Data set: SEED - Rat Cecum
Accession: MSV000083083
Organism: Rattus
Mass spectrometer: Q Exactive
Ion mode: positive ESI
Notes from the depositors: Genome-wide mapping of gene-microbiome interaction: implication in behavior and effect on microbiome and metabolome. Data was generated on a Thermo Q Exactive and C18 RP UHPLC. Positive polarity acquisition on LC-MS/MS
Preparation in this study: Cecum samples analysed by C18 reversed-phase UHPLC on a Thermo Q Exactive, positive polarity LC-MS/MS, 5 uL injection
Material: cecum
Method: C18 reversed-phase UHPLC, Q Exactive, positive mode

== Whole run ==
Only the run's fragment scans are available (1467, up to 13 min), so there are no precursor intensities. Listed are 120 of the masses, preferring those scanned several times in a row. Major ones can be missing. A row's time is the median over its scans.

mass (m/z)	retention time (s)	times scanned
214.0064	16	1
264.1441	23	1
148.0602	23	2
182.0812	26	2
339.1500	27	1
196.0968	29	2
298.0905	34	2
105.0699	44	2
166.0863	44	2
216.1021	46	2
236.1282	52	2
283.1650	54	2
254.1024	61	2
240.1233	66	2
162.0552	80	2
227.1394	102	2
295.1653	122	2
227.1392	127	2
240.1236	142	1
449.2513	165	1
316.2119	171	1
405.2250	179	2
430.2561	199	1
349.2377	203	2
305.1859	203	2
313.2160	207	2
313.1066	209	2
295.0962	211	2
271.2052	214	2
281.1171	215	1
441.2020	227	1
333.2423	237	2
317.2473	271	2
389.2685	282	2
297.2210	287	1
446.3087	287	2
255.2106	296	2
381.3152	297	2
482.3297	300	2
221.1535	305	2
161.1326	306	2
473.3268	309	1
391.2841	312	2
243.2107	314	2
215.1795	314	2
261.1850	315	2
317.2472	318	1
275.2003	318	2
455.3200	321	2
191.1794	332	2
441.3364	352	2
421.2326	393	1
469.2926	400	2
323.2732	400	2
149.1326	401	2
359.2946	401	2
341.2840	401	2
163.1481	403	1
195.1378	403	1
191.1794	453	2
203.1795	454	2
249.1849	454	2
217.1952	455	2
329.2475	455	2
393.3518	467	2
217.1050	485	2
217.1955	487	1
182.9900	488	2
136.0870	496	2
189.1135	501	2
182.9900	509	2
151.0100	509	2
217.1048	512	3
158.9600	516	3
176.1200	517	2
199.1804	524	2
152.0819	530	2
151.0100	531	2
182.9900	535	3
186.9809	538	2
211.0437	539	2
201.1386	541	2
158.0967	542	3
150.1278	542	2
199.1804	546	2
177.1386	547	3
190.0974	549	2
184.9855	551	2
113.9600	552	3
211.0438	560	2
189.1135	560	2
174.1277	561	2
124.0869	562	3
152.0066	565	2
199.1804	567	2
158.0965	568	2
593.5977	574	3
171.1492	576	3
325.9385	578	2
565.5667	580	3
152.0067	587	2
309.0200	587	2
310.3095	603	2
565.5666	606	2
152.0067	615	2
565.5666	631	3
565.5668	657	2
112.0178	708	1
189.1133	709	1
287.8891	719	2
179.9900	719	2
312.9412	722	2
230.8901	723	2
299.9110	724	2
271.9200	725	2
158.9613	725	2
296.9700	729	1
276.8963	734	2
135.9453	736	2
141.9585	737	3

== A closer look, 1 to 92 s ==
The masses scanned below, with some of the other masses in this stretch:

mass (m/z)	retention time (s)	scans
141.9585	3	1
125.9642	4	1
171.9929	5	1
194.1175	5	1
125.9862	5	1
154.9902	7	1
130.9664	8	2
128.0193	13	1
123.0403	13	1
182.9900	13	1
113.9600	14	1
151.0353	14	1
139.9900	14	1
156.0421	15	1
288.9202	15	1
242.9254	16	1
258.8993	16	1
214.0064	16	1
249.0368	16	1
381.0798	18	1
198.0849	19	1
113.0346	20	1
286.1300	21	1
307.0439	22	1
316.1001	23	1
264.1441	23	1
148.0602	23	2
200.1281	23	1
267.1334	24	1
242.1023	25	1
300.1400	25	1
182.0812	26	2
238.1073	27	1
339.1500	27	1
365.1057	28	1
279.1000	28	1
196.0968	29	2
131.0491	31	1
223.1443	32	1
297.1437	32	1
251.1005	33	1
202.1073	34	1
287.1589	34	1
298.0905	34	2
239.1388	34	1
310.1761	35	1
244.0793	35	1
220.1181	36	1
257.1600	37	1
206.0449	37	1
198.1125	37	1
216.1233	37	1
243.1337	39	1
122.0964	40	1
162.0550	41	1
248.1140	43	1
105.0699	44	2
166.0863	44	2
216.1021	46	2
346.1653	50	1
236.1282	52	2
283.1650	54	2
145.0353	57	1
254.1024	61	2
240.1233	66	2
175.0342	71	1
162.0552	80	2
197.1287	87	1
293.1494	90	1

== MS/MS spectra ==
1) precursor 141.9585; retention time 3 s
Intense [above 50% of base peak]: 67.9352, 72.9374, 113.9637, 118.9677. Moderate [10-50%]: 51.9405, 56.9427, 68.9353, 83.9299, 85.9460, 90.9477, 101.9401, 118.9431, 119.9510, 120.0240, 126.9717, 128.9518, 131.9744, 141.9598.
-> Reads as inorganic or metal-containing ion. Confidence 0.80.

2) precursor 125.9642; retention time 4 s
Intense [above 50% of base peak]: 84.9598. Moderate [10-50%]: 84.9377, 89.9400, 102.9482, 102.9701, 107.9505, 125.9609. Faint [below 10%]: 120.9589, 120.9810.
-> Reads as inorganic or metal-containing ion. Confidence 0.80.

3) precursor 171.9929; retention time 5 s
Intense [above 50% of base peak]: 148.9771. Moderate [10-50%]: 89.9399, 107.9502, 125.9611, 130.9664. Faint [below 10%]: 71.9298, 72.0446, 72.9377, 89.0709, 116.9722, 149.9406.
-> Reads as inorganic or metal-containing ion. Confidence 0.80.

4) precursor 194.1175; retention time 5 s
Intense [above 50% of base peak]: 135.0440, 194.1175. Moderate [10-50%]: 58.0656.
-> Tentatively (4-carboxyphenyl)methyl-trimethylazanium, C[N+](C)(C)Cc1ccc(C(=O)O)cc1 (C11H16NO2, [M]+). Confidence 0.58.
Assigned peaks: 58.0656: C3H8N+ (C8H8O2 lost); 135.0440: C8H7O2+ (C3H9N lost); 194.1175: C11H16NO2+ precursor
Candidates for C11H16NO2 [M]+, with the chance of each: (4-carboxyphenyl)methyl-trimethylazanium, C[N+](C)(C)Cc1ccc(C(=O)O)cc1: 58%; (3-carboxyphenyl)methyl-trimethylazanium, C[N+](C)(C)Cc1cccc(C(=O)O)c1: 6%; other: 36%

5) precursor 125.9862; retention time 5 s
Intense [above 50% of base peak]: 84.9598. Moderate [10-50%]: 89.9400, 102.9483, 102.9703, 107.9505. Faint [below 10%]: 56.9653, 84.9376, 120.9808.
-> Reads as inorganic or metal-containing ion. Confidence 0.80.

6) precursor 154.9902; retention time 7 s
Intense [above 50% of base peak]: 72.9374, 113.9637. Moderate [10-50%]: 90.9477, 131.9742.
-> Reads as inorganic or metal-containing ion. Confidence 0.80.

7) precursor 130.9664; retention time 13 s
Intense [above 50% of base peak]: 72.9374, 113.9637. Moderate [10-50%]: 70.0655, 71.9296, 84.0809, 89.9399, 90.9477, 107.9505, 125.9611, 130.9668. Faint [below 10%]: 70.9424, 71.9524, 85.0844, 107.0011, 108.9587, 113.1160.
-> Probably not a sample metabolite as such: iron adduct ion, FeC2H5NO2+. Confidence 0.97.

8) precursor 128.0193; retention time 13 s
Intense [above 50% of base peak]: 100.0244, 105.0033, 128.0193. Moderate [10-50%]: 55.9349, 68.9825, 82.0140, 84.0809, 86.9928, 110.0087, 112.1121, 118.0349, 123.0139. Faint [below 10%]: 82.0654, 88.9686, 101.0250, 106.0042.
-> Probably not a sample metabolite as such: magnesium adduct ion, MgC3H6NO3+. Confidence 0.86.

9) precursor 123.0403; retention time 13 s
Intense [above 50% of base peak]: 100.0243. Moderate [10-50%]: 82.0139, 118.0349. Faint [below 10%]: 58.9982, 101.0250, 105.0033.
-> Probably not a sample metabolite as such: magnesium adduct ion, MgC4H7N2O+. Confidence 0.89.

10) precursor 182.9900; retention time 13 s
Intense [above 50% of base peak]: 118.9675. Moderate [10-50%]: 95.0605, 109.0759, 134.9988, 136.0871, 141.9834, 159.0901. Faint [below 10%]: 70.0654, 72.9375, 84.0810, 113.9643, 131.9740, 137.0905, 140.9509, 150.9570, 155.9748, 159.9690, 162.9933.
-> Reads as inorganic or metal-containing ion. This scan alone may not settle the call. Confidence 0.78.

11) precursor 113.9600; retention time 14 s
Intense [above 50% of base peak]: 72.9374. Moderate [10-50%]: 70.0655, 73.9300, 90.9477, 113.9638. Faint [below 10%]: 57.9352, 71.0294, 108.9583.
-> Reads as inorganic or metal-containing ion. Confidence 0.80.

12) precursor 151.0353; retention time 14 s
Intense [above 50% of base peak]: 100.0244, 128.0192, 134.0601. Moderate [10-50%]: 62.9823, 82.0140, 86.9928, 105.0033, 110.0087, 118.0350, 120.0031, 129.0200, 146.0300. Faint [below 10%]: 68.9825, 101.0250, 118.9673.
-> Probably not a sample metabolite as such: magnesium adduct ion, MgC5H7N2O2+. Confidence 0.65.

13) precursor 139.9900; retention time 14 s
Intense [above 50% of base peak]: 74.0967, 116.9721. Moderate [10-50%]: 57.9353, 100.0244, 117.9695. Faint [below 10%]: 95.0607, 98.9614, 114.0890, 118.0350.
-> Reads as inorganic or metal-containing ion. Confidence 0.80.

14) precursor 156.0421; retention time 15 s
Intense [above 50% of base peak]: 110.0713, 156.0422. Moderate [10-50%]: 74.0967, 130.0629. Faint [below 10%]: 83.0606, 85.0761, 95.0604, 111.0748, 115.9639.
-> Reads as inorganic or metal-containing ion. This scan alone may not settle the call. Confidence 0.78.

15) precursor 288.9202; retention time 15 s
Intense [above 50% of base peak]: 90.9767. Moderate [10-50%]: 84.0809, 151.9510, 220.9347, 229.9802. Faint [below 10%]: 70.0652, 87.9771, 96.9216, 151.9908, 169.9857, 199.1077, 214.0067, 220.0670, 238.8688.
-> Reads as inorganic or metal-containing ion. Confidence 0.80.

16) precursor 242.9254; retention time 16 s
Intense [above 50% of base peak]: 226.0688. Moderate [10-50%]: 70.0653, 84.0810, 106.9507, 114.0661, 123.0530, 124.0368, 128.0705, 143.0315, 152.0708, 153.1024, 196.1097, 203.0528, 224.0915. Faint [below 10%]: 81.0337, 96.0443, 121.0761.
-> Probably not a sample metabolite as such: salt cluster ion, C3HO4F3Na2K+. This scan alone may not settle the call. Confidence 0.91.

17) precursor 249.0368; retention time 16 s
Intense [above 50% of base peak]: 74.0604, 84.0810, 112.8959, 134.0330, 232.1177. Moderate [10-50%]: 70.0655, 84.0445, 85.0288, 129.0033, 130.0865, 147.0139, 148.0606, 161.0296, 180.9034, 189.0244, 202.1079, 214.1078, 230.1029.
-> Fragments with one fitting formula: 85.0288 C4H5O2+, 84.0445 C4H6NO+, 74.0604 C3H8NO+, 70.0655 C4H8N+.

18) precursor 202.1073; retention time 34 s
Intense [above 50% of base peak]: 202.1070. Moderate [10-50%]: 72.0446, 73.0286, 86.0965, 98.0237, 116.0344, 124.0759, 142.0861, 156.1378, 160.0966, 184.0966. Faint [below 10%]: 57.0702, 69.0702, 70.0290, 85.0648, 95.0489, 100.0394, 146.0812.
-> Ion formula C9H16NO4+; adduct and structure open. Confidence 1.00.
Assigned peaks: 57.0702: C4H9+ (C5H7NO4 lost); 69.0702: C5H9+ (C4H7NO4 lost); 70.0290: C3H4NO+ (C6H12O3 lost); 72.0446: C3H6NO+ (C6H10O3 lost); 73.0286: C3H5O2+ (C6H11NO2 lost); 85.0648: C5H9O+ (C4H7NO3 lost); 86.0965: C5H12N+ (C4H4O4 lost); 95.0489: C6H7O+ (C3H9NO3 lost); 98.0237: C4H4NO2+ (C5H12O2 lost); 100.0394: C4H6NO2+ (C5H10O2 lost); 116.0344: C4H6NO3+ (C5H10O lost); 124.0759: C7H10NO+ (C2H6O3 lost); 142.0861: C7H12NO2+ (C2H4O2 lost); 146.0812: C6H12NO3+ (C3H4O lost); 160.0966: C7H14NO3+ (C2H2O lost); 184.0966: C9H14NO3+ (H2O lost); 202.1070: C9H16NO4+ precursor

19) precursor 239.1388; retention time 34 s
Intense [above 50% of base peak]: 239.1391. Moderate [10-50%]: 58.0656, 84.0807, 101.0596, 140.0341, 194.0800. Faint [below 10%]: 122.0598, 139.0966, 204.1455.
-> Ion formula C12H19N2O3+; adduct and structure open. Confidence 0.99.
Assigned peaks: 58.0656: C3H8N+ (C9H11NO3 lost); 84.0807: C5H10N+ (C7H9NO3 lost); 101.0596: C5H9O2+ (C7H10N2O lost); 122.0598: C7H8NO+ (C5H11NO2 lost); 140.0341: C6H6NO3+ (C6H13N lost); 239.1391: C12H19N2O3+ precursor

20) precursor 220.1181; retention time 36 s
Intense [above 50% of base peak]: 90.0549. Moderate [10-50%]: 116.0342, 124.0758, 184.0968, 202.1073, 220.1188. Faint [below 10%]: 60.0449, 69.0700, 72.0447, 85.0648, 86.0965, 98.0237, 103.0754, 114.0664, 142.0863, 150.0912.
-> [M+H]+, C9H17NO5, CC(C)(CO)C(O)C(=O)NCCC(=O)O, pantothenic acid [level 2].
Assigned peaks: 69.0700: C5H9+ (C4H9NO5 lost); 72.0447: C3H6NO+ (C6H12O4 lost); 85.0648: C5H9O+ (C4H9NO4 lost); 86.0965: C5H12N+ (C4H6O5 lost); 90.0549: C3H8NO2+ (C6H10O3 lost); 98.0237: C4H4NO2+; 103.0754: C5H11O2+ (*C(O)C(C)(C)CO); 116.0342: C4H6NO3+ (*C(=O)NCCC(=O)O); 124.0758: C7H10NO+; 142.0863: C7H12NO2+ (C2H6O3 lost); 184.0968: C9H14NO3+ (2 H2O lost); 202.1073: C9H16NO4+ (H2O lost); 220.1188: C9H18NO5+ precursor

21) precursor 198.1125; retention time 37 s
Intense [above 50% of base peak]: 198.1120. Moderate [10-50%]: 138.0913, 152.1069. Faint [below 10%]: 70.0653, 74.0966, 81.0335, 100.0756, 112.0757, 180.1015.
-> Ion formula C10H16NO3+; adduct and structure open. Confidence 1.00.
Assigned peaks: 70.0653: C4H8N+ (C6H8O3 lost); 74.0966: C4H12N+ (C6H4O3 lost); 81.0335: C5H5O+ (C5H11NO2 lost); 100.0756: C5H10NO+ (C5H6O2 lost); 112.0757: C6H10NO+ (C4H6O2 lost); 138.0913: C8H12NO+ (C2H4O2 lost); 152.1069: C9H14NO+ (CH2O2 lost); 180.1015: C10H14NO2+ (H2O lost); 198.1120: C10H16NO3+ precursor

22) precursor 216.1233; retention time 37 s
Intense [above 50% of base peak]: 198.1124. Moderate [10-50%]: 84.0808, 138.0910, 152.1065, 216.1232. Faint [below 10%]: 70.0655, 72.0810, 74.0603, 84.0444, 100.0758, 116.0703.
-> C10H18NO4+; most likely C10H17NO4 as [M+H]+. No structure assigned. Confidence 0.91.
Assigned peaks: 70.0655: C4H8N+ (C6H10O4 lost); 72.0810: C4H10N+ (C6H8O4 lost); 74.0603: C3H8NO+ (C7H10O3 lost); 84.0444: C4H6NO+ (C6H12O3 lost); 84.0808: C5H10N+ (C5H8O4 lost); 100.0758: C5H10NO+ (C5H8O3 lost); 116.0703: C5H10NO2+ (C5H8O2 lost); 138.0910: C8H12NO+ (C2H6O3 lost); 152.1065: C9H14NO+ (CH2O2 + H2O lost); 198.1124: C10H16NO3+ (H2O lost); 216.1232: C10H18NO4+ precursor

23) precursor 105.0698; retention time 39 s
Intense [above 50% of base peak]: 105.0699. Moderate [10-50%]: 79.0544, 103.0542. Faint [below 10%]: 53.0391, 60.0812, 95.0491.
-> Ion formula C8H9+; adduct and structure open. Confidence 1.00.
Assigned peaks: 53.0391: C4H5+ (C4H4 lost); 79.0544: C6H7+ (C2H2 lost); 105.0699: C8H9+ precursor

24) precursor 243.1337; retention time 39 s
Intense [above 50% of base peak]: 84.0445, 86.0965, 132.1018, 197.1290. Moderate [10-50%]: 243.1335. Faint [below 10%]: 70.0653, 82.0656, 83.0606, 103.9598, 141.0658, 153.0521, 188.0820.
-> Ion formula C11H19N2O4+; adduct and structure open. Confidence 1.00.
Assigned peaks: 70.0653: C4H8N+ (C7H11NO4 lost); 82.0656: C5H8N+ (C6H11NO4 lost); 83.0606: C4H7N2+ (C7H12O4 lost); 84.0445: C4H6NO+ (C7H13NO3 lost); 86.0965: C5H12N+ (C6H7NO4 lost); 132.1018: C6H14NO2+ (C5H5NO2 lost); 141.0658: C6H9N2O2+ (C5H10O2 lost); 197.1290: C10H17N2O2+ (CH2O2 lost); 243.1335: C11H19N2O4+ precursor

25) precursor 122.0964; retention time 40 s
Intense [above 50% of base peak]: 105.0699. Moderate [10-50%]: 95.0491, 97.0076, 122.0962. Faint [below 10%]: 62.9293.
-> Ion formula C8H12N+; adduct and structure open. Confidence 1.00. Class: Benzene and substituted derivatives.
Assigned peaks: 105.0699: C8H9+ (NH3 lost); 122.0962: C8H12N+ precursor

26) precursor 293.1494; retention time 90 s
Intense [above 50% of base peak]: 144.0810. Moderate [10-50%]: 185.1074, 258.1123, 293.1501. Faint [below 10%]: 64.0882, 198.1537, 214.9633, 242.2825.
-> C15H21N2O4+; most likely C15H20N2O4 as [M+H]+. No structure assigned. Confidence 0.78.
Assigned peaks: 144.0810: C10H10N+ (C5H11NO4 lost); 185.1074: C12H13N2+ (C3H8O4 lost); 258.1123: C15H16NO3+ (H2O + NH3 lost); 293.1501: C15H21N2O4+ precursor
Candidates for C15H20N2O4 [M+H]+, with the chance of each: 2-[2-(1H-indol-3-yl)ethylamino]oxane-3,4,5-triol, OC1COC(NCCc2c[nH]c3ccccc23)C(O)C1O: 8%; OCC(O)C(O)C(O)C1NCCc2c1[nH]c1ccccc21 (in silico): 8%; other: 84%

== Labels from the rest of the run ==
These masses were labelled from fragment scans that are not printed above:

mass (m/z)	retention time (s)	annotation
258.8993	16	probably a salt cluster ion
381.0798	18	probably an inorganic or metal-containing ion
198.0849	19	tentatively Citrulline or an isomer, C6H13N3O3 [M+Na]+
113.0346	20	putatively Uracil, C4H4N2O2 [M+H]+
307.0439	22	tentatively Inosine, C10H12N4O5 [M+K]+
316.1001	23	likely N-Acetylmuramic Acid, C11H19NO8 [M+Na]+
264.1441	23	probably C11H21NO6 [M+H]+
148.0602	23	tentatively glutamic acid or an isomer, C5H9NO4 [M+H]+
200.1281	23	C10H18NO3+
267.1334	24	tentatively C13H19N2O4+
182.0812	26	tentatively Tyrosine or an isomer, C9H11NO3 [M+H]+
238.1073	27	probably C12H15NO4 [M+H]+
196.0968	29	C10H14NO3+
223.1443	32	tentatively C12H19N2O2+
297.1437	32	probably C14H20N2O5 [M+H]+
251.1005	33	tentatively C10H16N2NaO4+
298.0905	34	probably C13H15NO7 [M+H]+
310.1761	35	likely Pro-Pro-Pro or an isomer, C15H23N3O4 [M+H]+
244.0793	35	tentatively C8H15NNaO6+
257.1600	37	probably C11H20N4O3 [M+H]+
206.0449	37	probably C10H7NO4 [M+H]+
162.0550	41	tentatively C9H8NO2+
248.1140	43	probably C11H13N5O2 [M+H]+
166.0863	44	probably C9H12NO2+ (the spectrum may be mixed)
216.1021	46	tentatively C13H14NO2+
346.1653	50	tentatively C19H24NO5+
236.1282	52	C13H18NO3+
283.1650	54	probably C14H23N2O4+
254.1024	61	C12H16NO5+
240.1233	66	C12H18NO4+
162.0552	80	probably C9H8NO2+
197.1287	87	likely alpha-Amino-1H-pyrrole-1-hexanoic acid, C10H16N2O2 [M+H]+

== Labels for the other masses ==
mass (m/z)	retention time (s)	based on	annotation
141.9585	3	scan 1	probably an inorganic or metal-containing ion
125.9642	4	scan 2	probably an inorganic or metal-containing ion
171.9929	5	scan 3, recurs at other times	probably an inorganic or metal-containing ion (perhaps background, or a peak's tail)
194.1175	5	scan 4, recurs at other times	tentatively (4-carboxyphenyl)methyl-trimethylazanium, C11H16NO2 [M]+, usually a lab contaminant (perhaps background, or a peak's tail)
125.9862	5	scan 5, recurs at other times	probably an inorganic or metal-containing ion (perhaps background, or a peak's tail)
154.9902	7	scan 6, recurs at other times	probably an inorganic or metal-containing ion (perhaps background, or a peak's tail)
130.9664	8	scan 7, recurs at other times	probably an iron adduct ion (perhaps background, or a peak's tail)
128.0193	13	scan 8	probably a magnesium adduct ion
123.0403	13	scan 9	probably a magnesium adduct ion
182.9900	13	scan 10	probably an inorganic or metal-containing ion
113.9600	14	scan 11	probably an inorganic or metal-containing ion
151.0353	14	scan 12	probably a magnesium adduct ion
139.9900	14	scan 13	probably an inorganic or metal-containing ion
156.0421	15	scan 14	probably an inorganic or metal-containing ion
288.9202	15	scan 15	probably an inorganic or metal-containing ion
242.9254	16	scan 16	probably a salt cluster ion
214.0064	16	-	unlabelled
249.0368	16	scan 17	unlabelled
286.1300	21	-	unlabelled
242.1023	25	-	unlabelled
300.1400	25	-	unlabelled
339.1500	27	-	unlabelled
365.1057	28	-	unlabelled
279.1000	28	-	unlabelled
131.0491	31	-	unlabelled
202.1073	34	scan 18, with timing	probably [M+H-H2O]+ of the molecule that gives 220.1181 (putatively pantothenic acid)
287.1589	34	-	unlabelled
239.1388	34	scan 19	C12H19N2O3+
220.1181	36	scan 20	putatively pantothenic acid, C9H17NO5 [M+H]+
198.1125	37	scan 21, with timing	probably [M+H-H2O]+ of the molecule that gives 216.1233 (C10H17NO4)
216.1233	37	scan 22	probably C10H17NO4 [M+H]+
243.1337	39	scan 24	C11H19N2O4+
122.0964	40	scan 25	C8H12N+
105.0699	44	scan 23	C8H9+
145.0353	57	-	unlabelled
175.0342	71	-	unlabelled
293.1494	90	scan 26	probably C15H20N2O4 [M+H]+

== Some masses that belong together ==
- At 36 s, 2 masses probably come from one molecule, putatively pantothenic acid (C9H17NO5): 220.1181 [M+H]+ and 202.1073 [M+H-H2O]+.
- At 37 s, 2 masses probably come from one molecule, C10H17NO4: 216.1233 [M+H]+ and 198.1125 [M+H-H2O]+.